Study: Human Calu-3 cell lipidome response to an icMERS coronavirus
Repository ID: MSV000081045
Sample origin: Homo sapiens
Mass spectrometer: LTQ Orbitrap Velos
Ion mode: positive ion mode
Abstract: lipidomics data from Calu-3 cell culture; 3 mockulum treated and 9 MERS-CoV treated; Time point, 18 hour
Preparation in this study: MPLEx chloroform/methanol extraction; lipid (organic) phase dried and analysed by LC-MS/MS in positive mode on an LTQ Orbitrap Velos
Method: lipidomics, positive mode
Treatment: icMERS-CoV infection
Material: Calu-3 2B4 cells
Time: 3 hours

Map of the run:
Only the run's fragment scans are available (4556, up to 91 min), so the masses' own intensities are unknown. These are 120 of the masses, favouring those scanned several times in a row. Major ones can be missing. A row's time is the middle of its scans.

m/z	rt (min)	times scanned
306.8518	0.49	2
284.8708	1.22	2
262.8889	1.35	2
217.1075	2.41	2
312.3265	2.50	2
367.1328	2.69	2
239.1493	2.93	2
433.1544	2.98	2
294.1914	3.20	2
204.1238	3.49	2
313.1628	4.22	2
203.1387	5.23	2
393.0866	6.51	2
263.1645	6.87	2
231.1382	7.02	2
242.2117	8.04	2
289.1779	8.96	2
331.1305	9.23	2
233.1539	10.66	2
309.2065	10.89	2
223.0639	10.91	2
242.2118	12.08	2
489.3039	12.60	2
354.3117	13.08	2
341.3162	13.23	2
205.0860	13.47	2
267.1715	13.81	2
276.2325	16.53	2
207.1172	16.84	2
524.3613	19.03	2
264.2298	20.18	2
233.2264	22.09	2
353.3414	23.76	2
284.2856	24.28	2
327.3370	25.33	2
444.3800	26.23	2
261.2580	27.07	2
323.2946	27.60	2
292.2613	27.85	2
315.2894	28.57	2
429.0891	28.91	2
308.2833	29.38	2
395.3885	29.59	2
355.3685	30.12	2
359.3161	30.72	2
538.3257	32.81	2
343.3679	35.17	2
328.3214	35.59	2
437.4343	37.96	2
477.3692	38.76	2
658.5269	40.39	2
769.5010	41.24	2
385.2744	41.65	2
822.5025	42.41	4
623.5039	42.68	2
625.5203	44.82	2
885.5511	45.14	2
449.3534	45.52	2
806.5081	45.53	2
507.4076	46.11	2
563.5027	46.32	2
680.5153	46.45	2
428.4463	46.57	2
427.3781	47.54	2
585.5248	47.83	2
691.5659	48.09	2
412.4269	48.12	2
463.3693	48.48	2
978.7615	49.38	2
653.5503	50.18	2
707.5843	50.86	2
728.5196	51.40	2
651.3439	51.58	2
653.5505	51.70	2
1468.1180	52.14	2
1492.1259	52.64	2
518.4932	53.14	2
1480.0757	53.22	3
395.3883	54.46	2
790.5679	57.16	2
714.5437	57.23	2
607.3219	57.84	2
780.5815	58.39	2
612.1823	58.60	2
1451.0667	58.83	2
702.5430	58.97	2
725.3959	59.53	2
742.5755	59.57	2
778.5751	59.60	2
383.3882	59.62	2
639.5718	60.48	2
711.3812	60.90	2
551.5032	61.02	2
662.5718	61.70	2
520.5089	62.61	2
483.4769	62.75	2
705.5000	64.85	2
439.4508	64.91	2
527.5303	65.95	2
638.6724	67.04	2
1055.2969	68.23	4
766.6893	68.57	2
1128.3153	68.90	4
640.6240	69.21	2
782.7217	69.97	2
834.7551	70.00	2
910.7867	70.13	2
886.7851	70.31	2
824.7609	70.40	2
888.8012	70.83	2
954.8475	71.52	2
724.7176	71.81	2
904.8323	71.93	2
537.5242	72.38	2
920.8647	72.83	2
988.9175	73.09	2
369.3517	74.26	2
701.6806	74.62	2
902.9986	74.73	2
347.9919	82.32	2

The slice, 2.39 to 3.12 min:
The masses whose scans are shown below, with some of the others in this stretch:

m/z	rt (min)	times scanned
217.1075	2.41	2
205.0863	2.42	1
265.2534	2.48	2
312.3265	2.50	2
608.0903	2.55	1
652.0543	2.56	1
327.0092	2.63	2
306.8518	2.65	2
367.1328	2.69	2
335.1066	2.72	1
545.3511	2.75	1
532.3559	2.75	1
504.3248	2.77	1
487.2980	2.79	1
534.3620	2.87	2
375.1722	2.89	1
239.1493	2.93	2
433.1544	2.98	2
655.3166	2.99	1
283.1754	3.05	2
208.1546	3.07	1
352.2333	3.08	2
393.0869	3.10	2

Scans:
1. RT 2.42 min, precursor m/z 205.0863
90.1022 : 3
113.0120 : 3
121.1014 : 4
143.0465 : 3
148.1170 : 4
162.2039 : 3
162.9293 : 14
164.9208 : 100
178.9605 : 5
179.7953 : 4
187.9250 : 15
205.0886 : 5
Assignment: Likely inorganic or metal-containing ion.

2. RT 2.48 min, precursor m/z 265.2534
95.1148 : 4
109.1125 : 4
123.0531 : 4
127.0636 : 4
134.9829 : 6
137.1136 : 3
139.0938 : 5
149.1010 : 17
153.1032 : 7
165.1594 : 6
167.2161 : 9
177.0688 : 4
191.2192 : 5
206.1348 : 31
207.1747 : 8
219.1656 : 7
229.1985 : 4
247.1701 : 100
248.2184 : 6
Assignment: Tentative composition C18H33O+. This scan alone may not settle the call. Some main peaks are unassigned, so the spectrum may be mixed.

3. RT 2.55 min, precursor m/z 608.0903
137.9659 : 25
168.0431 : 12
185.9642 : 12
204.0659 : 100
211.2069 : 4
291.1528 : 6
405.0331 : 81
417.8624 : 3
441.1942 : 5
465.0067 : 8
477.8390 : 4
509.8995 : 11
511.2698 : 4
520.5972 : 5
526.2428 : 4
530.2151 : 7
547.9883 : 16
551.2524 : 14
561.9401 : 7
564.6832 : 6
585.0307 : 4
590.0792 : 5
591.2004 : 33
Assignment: Assigned ions: 590.0792 C17H26N3O16P2+, 405.0331 C13H14N2O11P+, 168.0431 C4H11NO4P+. Tentative composition C17H28N3O17P2+.

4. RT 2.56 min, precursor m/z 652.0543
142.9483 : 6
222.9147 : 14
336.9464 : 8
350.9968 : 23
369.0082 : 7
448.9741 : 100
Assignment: Likely inorganic or metal-containing ion.

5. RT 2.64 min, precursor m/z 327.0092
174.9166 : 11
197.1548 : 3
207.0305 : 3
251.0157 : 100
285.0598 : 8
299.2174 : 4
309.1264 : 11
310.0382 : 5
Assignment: Tentative composition C9H19Cl3O4P+. This scan alone may not settle the call. Some main peaks are unassigned, so the spectrum may be mixed.

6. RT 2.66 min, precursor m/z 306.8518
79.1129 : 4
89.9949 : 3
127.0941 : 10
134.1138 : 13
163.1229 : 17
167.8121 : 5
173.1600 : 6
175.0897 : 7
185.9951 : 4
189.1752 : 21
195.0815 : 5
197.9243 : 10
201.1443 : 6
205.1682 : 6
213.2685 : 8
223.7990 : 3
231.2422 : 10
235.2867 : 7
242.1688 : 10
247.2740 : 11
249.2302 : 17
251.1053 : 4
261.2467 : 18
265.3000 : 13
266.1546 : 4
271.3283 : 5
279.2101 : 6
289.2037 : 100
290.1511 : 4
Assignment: Likely inorganic or metal-containing ion. This scan alone may not settle the call.

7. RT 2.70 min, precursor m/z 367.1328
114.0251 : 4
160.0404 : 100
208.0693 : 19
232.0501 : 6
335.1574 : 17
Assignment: Tentatively COC(=O)C(NC(=O)Cc1ccccc1)C1NC(C(=O)O)C(C)(C)S1 (C17H22N2O5S, [M+H]+). This scan alone may not settle the call.
Candidates for C17H22N2O5S [M+H]+, with the chance of each:
- COC(=O)C(NC(=O)Cc1ccccc1)C1NC(C(=O)O)C(C)(C)S1 0.67
- not listed 0.33

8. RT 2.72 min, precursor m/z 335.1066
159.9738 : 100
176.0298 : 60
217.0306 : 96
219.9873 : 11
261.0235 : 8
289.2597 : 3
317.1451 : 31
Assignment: Tentative composition C16H19N2O4S+. This scan alone may not settle the call.

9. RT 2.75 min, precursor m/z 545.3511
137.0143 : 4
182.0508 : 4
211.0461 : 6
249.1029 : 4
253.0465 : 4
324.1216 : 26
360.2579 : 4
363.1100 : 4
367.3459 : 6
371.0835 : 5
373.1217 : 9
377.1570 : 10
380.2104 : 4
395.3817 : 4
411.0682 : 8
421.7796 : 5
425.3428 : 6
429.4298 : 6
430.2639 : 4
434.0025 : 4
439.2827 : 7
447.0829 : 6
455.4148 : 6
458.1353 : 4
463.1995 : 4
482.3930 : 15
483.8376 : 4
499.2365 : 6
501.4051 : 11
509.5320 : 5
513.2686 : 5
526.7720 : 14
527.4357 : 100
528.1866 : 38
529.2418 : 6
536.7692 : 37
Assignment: Tentative composition C31H50N2O4P+. This ion alone may not settle the call. Some main peaks are unassigned, so the spectrum may be mixed.

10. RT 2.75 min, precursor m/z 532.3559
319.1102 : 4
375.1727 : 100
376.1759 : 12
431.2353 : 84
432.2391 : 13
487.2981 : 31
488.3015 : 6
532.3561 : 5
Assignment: Losses from the precursor: C2H7N to 487.2981. Tentative formulas, best first: C31H51NO4P+ 0.11. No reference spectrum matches.

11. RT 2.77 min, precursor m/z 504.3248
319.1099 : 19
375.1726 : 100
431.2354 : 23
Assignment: C29H47NO4P+; most likely C29H43O4P as [M+NH4]+. No structure assigned.
Candidates for C29H43O4P [M+NH4]+, with the chance of each:
- CC(C)(C)c1cc2c(c(C(C)(C)C)c1)OP(=O)(O)Oc1c(cc(C(C)(C)C)cc1C(C)(C)C)C2 0.37
- not listed 0.63

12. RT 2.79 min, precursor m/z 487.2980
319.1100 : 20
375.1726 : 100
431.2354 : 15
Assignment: Losses from the precursor: C4H8 to 431.2354. Tentatively CC(C)(C)c1cc2c(c(C(C)(C)C)c1)OP(=O)(O)Oc1c(cc(C(C)(C)C)cc1C(C)(C)C)C2 (C29H43O4P, [M+H]+). Class: Organic phosphoric acids and derivatives.
Candidates for C29H43O4P [M+H]+, with the chance of each:
- CC(C)(C)c1cc2c(c(C(C)(C)C)c1)OP(=O)(O)Oc1c(cc(C(C)(C)C)cc1C(C)(C)C)C2 0.54
- CC(C)(C)c1ccc2c(C(C)(C)C)c1Cc1c(C(C)(C)C)ccc(c1C(C)(C)C)OP(=O)(O)O2 0.04
- COP1(=O)Oc2c(cc(C(C)(C)C)cc2C(C)(C)C)-c2cc(C(C)(C)C)cc(C(C)(C)C)c2O1 0.04
- CC(C)(C)c1cc2c(c(C(C)(C)C)c1)Cc1c(cc(C(C)(C)C)cc1C(C)(C)C)OP(=O)(O)O2 0.04
- not listed 0.34

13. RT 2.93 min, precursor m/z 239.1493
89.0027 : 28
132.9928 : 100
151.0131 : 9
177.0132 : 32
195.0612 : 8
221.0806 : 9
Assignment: Ion formula C10H23O6+; adduct and structure open. This scan alone may not settle the call. Some main peaks are unassigned, so the spectrum may be mixed.

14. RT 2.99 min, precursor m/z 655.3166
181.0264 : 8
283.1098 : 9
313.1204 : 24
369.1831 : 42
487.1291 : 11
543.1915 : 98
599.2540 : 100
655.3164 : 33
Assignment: Losses from the precursor: C4H8 to 599.2540. Tentative formulas, best first: C40H44N2NaO5+ 0.20. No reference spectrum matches.

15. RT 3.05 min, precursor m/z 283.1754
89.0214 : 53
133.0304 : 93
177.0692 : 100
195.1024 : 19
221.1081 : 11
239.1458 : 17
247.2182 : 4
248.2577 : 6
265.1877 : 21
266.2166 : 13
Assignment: Tentative composition C12H27O7+. This scan alone may not settle the call. Some main peaks are unassigned, so the spectrum may be mixed.

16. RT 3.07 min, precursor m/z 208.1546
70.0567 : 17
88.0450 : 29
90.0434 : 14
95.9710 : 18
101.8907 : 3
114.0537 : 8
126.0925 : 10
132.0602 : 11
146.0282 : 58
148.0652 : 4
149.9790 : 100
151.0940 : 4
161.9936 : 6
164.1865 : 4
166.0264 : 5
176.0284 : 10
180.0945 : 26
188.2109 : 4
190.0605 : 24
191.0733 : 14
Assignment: Tentative composition C9H22NO4+. This scan alone may not settle the call. Some main peaks are unassigned, so the spectrum may be mixed.

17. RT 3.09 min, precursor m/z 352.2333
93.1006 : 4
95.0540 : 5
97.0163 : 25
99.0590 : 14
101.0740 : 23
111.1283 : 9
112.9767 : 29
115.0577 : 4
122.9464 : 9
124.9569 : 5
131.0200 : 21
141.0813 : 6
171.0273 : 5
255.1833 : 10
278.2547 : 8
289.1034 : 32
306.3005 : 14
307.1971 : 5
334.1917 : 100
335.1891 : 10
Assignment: Ion formula C16H34NO7+; adduct and structure open. This scan alone may not settle the call. Some main peaks are unassigned, so the spectrum may be mixed.

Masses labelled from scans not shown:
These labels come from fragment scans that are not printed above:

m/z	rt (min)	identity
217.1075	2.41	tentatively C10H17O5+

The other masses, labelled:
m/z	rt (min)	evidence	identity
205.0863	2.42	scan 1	probably an inorganic or metal-containing ion
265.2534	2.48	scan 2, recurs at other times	tentatively C18H33O+ (the spectrum may be mixed) (perhaps background, or a peak's tail)
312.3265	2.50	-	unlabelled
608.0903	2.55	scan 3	tentatively C17H28N3O17P2+
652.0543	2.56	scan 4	probably an inorganic or metal-containing ion
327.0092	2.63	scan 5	tentatively C9H19Cl3O4P+ (the spectrum may be mixed)
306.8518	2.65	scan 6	probably an inorganic or metal-containing ion
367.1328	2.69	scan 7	tentatively COC(=O)C(NC(=O)Cc1ccccc1)C1NC(C(=O)O)C(C)(C)S1, C17H22N2O5S [M+H]+
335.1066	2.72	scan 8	tentatively C16H19N2O4S+
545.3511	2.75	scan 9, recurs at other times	tentatively C31H50N2O4P+ (the spectrum may be mixed) (perhaps background, or a peak's tail)
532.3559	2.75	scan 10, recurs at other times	unlabelled (perhaps background, or a peak's tail)
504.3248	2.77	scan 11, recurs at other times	probably C29H43O4P [M+NH4]+ (perhaps background, or a peak's tail)
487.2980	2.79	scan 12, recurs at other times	tentatively CC(C)(C)c1cc2c(c(C(C)(C)C)c1)OP(=O)(O)Oc1c(cc(C(C)(C)C)cc1C(C)(C)C)C2, C29H43O4P [M+H]+, usually a lab contaminant (perhaps background, or a peak's tail)
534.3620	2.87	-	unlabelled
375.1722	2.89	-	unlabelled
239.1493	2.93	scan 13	probably C10H23O6+ (the spectrum may be mixed)
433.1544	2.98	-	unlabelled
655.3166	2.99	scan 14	unlabelled
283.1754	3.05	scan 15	tentatively C12H27O7+ (the spectrum may be mixed)
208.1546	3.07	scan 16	tentatively C9H22NO4+ (the spectrum may be mixed)
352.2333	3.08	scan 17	probably C16H34NO7+ (the spectrum may be mixed)
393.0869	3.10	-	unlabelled